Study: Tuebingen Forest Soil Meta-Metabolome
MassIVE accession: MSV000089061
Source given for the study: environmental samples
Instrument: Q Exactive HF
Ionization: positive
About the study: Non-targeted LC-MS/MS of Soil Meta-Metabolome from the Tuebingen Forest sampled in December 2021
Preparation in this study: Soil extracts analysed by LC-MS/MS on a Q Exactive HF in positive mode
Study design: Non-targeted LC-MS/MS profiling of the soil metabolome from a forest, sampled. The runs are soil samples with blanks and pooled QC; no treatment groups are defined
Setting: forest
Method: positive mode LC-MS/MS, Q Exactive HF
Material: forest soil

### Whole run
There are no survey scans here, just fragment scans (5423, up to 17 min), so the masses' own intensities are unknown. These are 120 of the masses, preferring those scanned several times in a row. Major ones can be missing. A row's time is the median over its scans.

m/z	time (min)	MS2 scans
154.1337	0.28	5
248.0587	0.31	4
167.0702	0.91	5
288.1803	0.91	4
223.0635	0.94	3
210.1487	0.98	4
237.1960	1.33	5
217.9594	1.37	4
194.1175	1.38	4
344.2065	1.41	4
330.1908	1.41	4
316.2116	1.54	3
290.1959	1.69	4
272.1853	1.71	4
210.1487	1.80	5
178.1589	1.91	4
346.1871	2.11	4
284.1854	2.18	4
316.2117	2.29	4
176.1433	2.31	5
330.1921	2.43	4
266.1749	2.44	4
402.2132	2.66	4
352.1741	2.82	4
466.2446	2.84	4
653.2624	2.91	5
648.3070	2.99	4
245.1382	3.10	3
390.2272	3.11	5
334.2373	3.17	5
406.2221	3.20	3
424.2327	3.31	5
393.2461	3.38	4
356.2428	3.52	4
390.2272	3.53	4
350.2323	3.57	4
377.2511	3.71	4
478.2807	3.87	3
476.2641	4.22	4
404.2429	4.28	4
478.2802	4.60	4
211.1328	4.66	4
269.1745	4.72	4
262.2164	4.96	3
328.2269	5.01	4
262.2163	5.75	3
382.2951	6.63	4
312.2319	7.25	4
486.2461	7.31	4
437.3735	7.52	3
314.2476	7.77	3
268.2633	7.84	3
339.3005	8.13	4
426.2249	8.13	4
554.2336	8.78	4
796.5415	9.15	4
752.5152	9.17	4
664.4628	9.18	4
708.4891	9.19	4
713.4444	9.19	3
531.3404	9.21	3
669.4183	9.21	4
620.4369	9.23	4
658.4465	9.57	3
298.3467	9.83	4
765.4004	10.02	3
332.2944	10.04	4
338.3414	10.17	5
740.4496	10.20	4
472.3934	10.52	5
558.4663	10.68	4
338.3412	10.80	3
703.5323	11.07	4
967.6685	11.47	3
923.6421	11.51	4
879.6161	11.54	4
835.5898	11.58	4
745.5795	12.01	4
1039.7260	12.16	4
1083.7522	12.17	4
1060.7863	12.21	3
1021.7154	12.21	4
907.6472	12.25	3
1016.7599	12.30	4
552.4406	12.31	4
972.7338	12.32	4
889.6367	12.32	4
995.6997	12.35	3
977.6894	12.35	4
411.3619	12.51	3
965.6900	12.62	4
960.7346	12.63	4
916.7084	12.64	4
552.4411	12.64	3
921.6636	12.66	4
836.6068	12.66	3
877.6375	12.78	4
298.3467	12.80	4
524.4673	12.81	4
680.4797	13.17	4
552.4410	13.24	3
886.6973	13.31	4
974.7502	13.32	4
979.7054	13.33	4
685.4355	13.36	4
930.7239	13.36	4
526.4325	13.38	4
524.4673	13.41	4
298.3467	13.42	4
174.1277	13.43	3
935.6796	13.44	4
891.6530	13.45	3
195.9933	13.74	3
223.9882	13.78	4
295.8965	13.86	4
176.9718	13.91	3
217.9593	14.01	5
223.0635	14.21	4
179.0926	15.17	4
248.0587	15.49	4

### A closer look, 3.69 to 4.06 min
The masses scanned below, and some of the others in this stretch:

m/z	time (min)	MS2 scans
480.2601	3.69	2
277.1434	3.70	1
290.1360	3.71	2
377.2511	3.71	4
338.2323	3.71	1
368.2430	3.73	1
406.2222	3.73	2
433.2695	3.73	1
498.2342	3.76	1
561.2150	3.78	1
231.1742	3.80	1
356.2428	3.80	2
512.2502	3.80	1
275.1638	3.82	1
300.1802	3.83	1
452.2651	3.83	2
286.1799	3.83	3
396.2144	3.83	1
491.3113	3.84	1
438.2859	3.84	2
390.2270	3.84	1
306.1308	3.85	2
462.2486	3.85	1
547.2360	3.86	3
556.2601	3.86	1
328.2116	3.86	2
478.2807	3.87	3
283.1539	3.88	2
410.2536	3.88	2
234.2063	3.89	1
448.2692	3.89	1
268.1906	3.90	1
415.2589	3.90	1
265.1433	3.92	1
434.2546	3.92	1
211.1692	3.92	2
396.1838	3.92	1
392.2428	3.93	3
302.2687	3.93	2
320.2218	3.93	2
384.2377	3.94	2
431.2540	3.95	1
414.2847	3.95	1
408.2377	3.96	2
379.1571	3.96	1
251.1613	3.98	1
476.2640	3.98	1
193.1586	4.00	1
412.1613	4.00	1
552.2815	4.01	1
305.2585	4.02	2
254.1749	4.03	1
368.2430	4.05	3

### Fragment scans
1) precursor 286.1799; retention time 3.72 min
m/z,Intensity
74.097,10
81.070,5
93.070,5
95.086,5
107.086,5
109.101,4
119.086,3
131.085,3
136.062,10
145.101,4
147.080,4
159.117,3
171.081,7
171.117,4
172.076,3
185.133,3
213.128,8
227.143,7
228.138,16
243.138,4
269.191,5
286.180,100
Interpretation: C18H24NO2+; most likely C18H23NO2 as [M+H]+. No structure assigned. Confidence 0.77.
Peaks:
286.180 C18H24NO2+ (precursor)
243.138 C16H19O2+ (loss of C2H5N)
228.138 C15H18NO+ (loss of C3H6O)
227.143 C16H19O+ (loss of C2H5NO)
213.128 C15H17O+ (loss of C3H7NO)
185.133 C14H17+
172.076 C11H10NO+
171.081 C12H11O+
147.080 C10H11O+
119.086 C9H11+
109.101 C8H13+
107.086 C8H11+
95.086 C7H11+
93.070 C7H9+
81.070 C6H9+
74.097 C4H12N+

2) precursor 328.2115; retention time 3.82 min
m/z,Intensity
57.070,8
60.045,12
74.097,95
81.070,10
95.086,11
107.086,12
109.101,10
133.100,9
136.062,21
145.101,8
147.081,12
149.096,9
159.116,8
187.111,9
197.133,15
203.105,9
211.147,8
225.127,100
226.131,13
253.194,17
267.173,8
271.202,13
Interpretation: Ion formula probably C17H30NO5+. Confidence 0.59.
Peaks:
225.127 C16H17O+
197.133 C15H17+
149.096 C10H13O+
147.081 C10H11O+
109.101 C8H13+
107.086 C8H11+
95.086 C7H11+
81.070 C6H9+
57.070 C4H9+

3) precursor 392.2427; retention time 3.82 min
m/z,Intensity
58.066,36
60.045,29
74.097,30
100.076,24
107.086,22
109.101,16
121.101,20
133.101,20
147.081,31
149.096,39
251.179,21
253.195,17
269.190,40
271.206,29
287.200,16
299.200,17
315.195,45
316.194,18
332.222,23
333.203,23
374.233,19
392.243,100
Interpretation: The ion is C22H34NO5+. Confidence 1.00.
Peaks:
392.243 C22H34NO5+ (precursor)
374.233 C22H32NO4+ (loss of H2O)
332.222 C20H30NO3+ (loss of C2H4O2)
299.200 C20H27O2+ (loss of C2H7NO3)
287.200 C19H27O2+
271.206 C19H27O+
269.190 C19H25O+
253.195 C19H25+
251.179 C19H23+
149.096 C10H13O+
147.081 C10H11O+
109.101 C8H13+
107.086 C8H11+
100.076 C5H10NO+
74.097 C4H12N+
60.045 C2H6NO+
58.066 C3H8N+

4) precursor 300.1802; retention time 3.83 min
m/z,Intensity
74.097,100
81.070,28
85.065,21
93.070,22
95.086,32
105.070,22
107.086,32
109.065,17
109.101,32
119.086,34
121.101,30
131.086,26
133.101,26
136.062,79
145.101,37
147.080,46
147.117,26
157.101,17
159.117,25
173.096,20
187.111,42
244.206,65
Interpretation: Ion formula probably C15H26NO5+. Confidence 0.81.
Peaks:
187.111 C13H15O+
173.096 C12H13O+
147.080 C10H11O+
119.086 C9H11+
109.101 C8H13+
109.065 C7H9O+
107.086 C8H11+
105.070 C8H9+
95.086 C7H11+
93.070 C7H9+
85.065 C5H9O+
81.070 C6H9+
74.097 C4H12N+

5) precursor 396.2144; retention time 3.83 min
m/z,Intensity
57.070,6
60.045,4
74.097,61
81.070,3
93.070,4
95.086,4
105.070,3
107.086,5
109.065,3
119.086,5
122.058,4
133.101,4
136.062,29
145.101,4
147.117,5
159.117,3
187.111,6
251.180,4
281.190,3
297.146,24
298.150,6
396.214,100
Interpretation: Ion formula probably C22H31NNaO4+. Another ion of the same compound would help confirm this. Confidence 0.88.
Peaks:
396.214 C22H31NNaO4+ (precursor)
297.146 C17H22NaO3+ (loss of C5H9NO)
281.190 C20H25O+
251.180 C19H23+
187.111 C13H15O+
122.058 C5H9NNaO+
119.086 C9H11+
109.065 C7H9O+
107.086 C8H11+
105.070 C8H9+
95.086 C7H11+
93.070 C7H9+
81.070 C6H9+
74.097 C4H12N+
60.045 C2H6NO+
57.070 C4H9+

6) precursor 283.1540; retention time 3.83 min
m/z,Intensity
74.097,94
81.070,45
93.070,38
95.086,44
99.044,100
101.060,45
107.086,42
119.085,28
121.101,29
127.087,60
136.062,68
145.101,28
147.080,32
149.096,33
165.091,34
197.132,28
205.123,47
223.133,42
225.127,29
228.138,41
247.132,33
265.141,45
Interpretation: C15H23O5+; most likely C15H22O5 as [M+H]+. No structure assigned. Confidence 0.92.
Peaks:
223.133 C13H19O3+ (loss of C2H4O2)
205.123 C13H17O2+ (loss of C2H6O3)
165.091 C10H13O2+
149.096 C10H13O+
147.080 C10H11O+
119.085 C9H11+
107.086 C8H11+
101.060 C5H9O2+
99.044 C5H7O2+
95.086 C7H11+
93.070 C7H9+
81.070 C6H9+
Structure candidates for C15H22O5 [M+H]+, most likely first:
0.24 artemisinin, CC1CCC2C(C)C(=O)OC3OC4(C)CCC1C32OO4
0.76 other

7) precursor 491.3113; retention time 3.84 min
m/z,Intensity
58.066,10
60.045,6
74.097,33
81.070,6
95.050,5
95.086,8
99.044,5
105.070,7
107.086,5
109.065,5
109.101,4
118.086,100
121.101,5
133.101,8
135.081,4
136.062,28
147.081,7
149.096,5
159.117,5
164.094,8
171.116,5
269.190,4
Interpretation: By mass alone: 164.094 C7H10N5+, 149.096 C10H13O+, 118.086 C5H12NO2+, 107.086 C8H11+, 105.070 C8H9+, 95.086 C7H11+, 81.070 C6H9+.

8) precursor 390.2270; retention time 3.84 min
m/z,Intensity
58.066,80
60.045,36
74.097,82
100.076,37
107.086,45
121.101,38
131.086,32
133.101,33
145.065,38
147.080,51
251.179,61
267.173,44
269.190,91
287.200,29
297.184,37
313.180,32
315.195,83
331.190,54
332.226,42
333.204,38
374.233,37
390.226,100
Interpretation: The ion is C22H32NO5+. Confidence 0.94.
Peaks:
390.226 C22H32NO5+ (precursor)
331.190 C20H27O4+ (loss of C2H5NO)
315.195 C20H27O3+ (loss of C2H5NO2)
313.180 C20H25O3+ (loss of C2H7NO2)
269.190 C19H25O+
251.179 C19H23+
147.080 C10H11O+
145.065 C10H9O+
107.086 C8H11+
100.076 C5H10NO+
74.097 C4H12N+
60.045 C2H6NO+
58.066 C3H8N+

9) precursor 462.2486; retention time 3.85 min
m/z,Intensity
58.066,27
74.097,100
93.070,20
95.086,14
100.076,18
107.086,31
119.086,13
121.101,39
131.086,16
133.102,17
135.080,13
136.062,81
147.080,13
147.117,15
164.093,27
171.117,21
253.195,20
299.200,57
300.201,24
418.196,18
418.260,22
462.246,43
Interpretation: Mass differences fit CO2 to 418.260. By mass alone: 135.080 C9H11O+, 119.086 C9H11+, 107.086 C8H11+, 100.076 C5H10NO+, 95.086 C7H11+, 93.070 C7H9+, 74.097 C4H12N+.

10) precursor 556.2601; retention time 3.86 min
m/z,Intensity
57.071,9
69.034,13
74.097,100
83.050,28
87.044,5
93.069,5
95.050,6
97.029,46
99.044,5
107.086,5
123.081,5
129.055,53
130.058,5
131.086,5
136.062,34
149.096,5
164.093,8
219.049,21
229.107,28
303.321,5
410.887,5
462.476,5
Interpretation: By mass alone: 129.055 C6H9O3+, 107.086 C8H11+, 99.044 C5H7O2+, 97.029 C5H5O2+, 95.050 C6H7O+, 83.050 C5H7O+, 74.097 C4H12N+, 69.034 C4H5O+.

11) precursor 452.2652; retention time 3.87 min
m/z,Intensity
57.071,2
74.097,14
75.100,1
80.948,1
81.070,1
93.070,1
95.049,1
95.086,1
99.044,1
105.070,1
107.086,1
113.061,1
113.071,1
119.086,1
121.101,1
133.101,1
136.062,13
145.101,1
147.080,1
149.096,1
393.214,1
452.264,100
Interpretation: By mass alone: 149.096 C10H13O+, 107.086 C8H11+, 99.044 C5H7O2+, 95.086 C7H11+, 93.070 C7H9+.

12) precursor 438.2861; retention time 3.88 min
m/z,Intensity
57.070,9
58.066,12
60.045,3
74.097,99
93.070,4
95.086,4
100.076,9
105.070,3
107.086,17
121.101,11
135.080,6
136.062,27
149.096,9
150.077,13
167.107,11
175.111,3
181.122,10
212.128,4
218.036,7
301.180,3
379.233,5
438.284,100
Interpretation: By mass alone: 167.107 C10H15O2+, 150.077 C6H8N5+, 149.096 C10H13O+, 135.080 C9H11O+, 107.086 C8H11+, 100.076 C5H10NO+, 57.070 C4H9+.

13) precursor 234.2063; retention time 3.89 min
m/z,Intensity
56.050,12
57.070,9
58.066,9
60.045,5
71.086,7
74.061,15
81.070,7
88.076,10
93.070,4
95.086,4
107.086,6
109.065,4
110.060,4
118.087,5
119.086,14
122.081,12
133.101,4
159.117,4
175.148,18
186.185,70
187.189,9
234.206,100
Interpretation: Ion formula probably C12H28NO3+. Confidence 0.78.
Peaks:
234.206 C12H28NO3+ (precursor)
186.185 C11H24NO+ (loss of CH4O2)
122.081 C4H12NO3+
119.086 C9H11+
118.087 C5H12NO2+
109.065 C7H9O+
107.086 C8H11+
95.086 C7H11+
93.070 C7H9+
88.076 C4H10NO+
81.070 C6H9+
74.061 C3H8NO+
71.086 C5H11+
60.045 C2H6NO+
58.066 C3H8N+
57.070 C4H9+
56.050 C3H6N+
Structure candidates for C12H28NO3 [M]+, most likely first:
0.10 CCCCCCCC[N+](O)(CCO)CCO (in silico)
0.90 other

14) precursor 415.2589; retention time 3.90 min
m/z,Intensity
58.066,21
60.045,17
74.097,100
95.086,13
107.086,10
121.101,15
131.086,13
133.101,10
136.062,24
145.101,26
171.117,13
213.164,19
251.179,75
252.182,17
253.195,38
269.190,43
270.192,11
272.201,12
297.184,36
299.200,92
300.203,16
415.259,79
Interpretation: Ion formula probably C24H35N2O4+. Confidence 0.56.
Peaks:
415.259 C24H35N2O4+ (precursor)
299.200 C20H27O2+
272.201 C18H26NO+
269.190 C19H25O+
253.195 C19H25+
251.179 C19H23+
213.164 C16H21+
107.086 C8H11+
95.086 C7H11+
74.097 C4H12N+
60.045 C2H6NO+
58.066 C3H8N+

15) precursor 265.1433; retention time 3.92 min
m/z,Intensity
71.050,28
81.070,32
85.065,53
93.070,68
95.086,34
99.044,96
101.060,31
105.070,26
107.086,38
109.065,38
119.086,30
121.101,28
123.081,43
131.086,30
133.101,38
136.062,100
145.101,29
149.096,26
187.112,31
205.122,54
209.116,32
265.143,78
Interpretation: Appears at about the same time as scan 6, and together they fit one molecule, C15H22O5, as [M+H]+ there and [M+H-H2O]+ here. So this ion is probably C15H21O4+.
Peaks:
265.143 C15H21O4+ (precursor)
205.122 C13H17O2+ (loss of C2H4O2)
187.112 C13H15O+ (loss of C2H6O3)
149.096 C10H13O+
123.081 C8H11O+
119.086 C9H11+
109.065 C7H9O+
107.086 C8H11+
105.070 C8H9+
101.060 C5H9O2+
99.044 C5H7O2+
95.086 C7H11+
93.070 C7H9+
85.065 C5H9O+
81.070 C6H9+
71.050 C4H7O+

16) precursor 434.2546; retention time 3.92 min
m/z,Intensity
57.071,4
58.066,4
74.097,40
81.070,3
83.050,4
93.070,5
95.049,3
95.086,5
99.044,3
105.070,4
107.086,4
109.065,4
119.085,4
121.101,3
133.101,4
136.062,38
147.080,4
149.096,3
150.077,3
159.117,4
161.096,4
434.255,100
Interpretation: By mass alone: 150.077 C6H8N5+, 147.080 C10H11O+, 119.085 C9H11+, 109.065 C7H9O+, 107.086 C8H11+, 105.070 C8H9+, 99.044 C5H7O2+, 95.086 C7H11+, 95.049 C6H7O+, 93.070 C7H9+, 83.050 C5H7O+, 81.070 C6H9+.

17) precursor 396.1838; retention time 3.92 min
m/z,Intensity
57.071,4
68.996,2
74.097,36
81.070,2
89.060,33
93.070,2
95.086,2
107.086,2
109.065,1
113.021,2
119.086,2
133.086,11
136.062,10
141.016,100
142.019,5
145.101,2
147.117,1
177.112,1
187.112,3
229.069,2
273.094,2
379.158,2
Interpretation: By mass alone: 89.060 C4H9O2+. Possible markers: 89.060 (polyethylene glycol unit).

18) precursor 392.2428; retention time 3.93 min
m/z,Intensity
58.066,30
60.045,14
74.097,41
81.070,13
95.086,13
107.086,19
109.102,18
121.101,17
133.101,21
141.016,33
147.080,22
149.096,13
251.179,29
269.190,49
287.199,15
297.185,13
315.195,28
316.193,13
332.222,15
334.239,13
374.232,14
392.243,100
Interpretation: The ion is C22H34NO5+. Confidence 1.00.
Peaks:
392.243 C22H34NO5+ (precursor)
332.222 C20H30NO3+ (loss of C2H4O2)
297.185 C20H25O2+
269.190 C19H25O+
251.179 C19H23+
149.096 C10H13O+
147.080 C10H11O+
109.102 C8H13+
107.086 C8H11+
95.086 C7H11+
81.070 C6H9+
74.097 C4H12N+
60.045 C2H6NO+
58.066 C3H8N+

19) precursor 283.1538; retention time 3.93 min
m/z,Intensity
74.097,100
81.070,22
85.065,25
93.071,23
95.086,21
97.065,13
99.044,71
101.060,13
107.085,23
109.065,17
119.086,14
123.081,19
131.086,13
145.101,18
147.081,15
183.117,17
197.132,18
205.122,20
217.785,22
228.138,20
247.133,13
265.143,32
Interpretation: C15H23O5+; most likely C15H22O5 as [M+H]+. No structure assigned. Confidence 0.93.
Peaks:
247.133 C15H19O3+ (loss of 2 H2O)
205.122 C13H17O2+ (loss of C2H6O3)
183.117 C14H15+
147.081 C10H11O+
123.081 C8H11O+
119.086 C9H11+
109.065 C7H9O+
107.085 C8H11+
101.060 C5H9O2+
99.044 C5H7O2+
97.065 C6H9O+
95.086 C7H11+
93.071 C7H9+
85.065 C5H9O+
81.070 C6H9+
Structure candidates for C15H22O5 [M+H]+, most likely first:
0.24 artemisinin, CC1CCC2C(C)C(=O)OC3OC4(C)CCC1C32OO4
0.76 other

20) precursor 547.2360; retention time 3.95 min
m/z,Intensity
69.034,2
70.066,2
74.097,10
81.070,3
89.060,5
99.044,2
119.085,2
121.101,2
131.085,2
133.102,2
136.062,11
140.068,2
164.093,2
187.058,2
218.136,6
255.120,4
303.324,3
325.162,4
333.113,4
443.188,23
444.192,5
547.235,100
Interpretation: By mass alone: 119.085 C9H11+, 99.044 C5H7O2+, 89.060 C4H9O2+, 81.070 C6H9+, 74.097 C4H12N+, 70.066 C4H8N+, 69.034 C4H5O+. Possible markers: 89.060 (polyethylene glycol unit).

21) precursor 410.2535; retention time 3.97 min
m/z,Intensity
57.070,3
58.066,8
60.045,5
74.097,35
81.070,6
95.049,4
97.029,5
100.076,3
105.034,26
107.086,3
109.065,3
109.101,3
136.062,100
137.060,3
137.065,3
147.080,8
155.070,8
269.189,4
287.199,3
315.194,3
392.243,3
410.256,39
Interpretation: The ion is C22H36NO6+. Another ion of the same compound would help confirm this.

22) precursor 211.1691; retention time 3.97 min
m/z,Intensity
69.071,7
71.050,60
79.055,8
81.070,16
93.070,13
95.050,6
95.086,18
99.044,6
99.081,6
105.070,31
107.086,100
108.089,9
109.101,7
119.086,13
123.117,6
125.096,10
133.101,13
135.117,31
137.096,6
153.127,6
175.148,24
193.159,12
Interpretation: C13H23O2+; most likely C13H22O2 as [M+H]+. No structure assigned. Confidence 0.90.
Peaks:
193.159 C13H21O+ (loss of H2O)
175.148 C13H19+ (loss of 2 H2O)
153.127 C10H17O+ (loss of C3H6O)
137.096 C9H13O+ (loss of C4H10O)
125.096 C8H13O+ (loss of C5H10O)
109.101 C8H13+
107.086 C8H11+
105.070 C8H9+
99.081 C6H11O+
99.044 C5H7O2+
95.086 C7H11+
95.050 C6H7O+
93.070 C7H9+
81.070 C6H9+
79.055 C6H7+
71.050 C4H7O+
69.071 C5H9+
Structure candidates for C13H22O2 [M+H]+, most likely first:
0.09 CC(=O)CCC=C(C)CCC(=O)C(C)C (in silico)
0.07 C=C1CCC(O)C(C)(C)C1CCC(C)=O
0.04 4-(4-hydroxy-2,6,6-trimethylcyclohexen-1-yl)butan-2-one, CC(=O)CCC1=C(C)CC(O)CC1(C)C
0.80 other

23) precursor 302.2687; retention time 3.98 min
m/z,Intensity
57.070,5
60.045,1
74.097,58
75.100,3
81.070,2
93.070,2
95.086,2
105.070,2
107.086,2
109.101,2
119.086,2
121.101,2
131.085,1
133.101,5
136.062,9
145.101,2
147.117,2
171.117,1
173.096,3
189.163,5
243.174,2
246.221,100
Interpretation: Ion formula probably C17H36NO3+.

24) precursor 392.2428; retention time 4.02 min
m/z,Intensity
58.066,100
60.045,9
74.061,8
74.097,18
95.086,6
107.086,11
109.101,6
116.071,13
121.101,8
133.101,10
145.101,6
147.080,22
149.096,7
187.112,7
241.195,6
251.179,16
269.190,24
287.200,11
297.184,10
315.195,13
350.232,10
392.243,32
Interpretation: The ion is C22H34NO5+. Confidence 1.00. Class: Prenol lipids.
Peaks:
392.243 C22H34NO5+ (precursor)
350.232 C20H32NO4+ (loss of C2H2O)
269.190 C19H25O+
251.179 C19H23+
241.195 C18H25+
187.112 C13H15O+
149.096 C10H13O+
147.080 C10H11O+
109.101 C8H13+
107.086 C8H11+
95.086 C7H11+

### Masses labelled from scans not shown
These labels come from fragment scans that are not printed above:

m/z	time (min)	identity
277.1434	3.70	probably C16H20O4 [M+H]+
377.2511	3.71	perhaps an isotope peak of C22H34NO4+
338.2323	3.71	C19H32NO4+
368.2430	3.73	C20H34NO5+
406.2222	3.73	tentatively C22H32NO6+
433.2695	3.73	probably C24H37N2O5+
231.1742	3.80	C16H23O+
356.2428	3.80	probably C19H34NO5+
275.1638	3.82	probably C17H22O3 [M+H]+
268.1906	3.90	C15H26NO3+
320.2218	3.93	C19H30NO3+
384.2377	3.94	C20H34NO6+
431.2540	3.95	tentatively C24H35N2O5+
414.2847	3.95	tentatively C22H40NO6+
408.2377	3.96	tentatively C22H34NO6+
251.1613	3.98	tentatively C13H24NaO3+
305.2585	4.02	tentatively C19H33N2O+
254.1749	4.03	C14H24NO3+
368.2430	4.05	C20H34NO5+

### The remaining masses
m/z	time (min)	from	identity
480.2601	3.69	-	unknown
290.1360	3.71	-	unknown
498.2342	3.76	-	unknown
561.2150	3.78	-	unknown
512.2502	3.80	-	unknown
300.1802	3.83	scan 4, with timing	probably [M+NH4]+ of the molecule that gives 283.1539 (C15H22O5)
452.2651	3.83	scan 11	unknown
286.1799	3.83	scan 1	probably C18H23NO2 [M+H]+
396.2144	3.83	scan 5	tentatively C22H31NNaO4+
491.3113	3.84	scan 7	unknown
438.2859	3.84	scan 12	unknown
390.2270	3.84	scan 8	C22H32NO5+
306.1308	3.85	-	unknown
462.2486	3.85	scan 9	unknown
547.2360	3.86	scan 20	unknown
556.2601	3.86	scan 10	unknown
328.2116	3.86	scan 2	tentatively C17H30NO5+
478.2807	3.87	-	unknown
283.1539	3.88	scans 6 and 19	probably C15H22O5 [M+H]+
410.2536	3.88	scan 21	probably C22H36NO6+
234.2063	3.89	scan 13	tentatively C12H28NO3+
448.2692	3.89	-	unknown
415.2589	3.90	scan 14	tentatively C24H35N2O4+
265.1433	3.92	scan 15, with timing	probably [M+H-H2O]+ of the molecule that gives 283.1539 (C15H22O5)
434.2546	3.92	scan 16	unknown
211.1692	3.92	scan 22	probably C13H22O2 [M+H]+
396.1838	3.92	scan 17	unknown
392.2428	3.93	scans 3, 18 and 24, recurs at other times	C22H34NO5+ (perhaps background, or a peak's tail)
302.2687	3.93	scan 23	tentatively C17H36NO3+
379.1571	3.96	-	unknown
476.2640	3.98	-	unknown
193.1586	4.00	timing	probably [M+H-H2O]+ of the molecule that gives 211.1692 (C13H22O2)
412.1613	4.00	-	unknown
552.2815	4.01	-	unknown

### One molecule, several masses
- At 3.88 min, 3 masses probably come from one molecule, C15H22O5: 283.1539 [M+H]+, 300.1802 [M+NH4]+ and 265.1433 [M+H-H2O]+.
- At 3.92 min, 2 masses probably come from one molecule, C13H22O2: 211.1692 [M+H]+ and 193.1586 [M+H-H2O]+.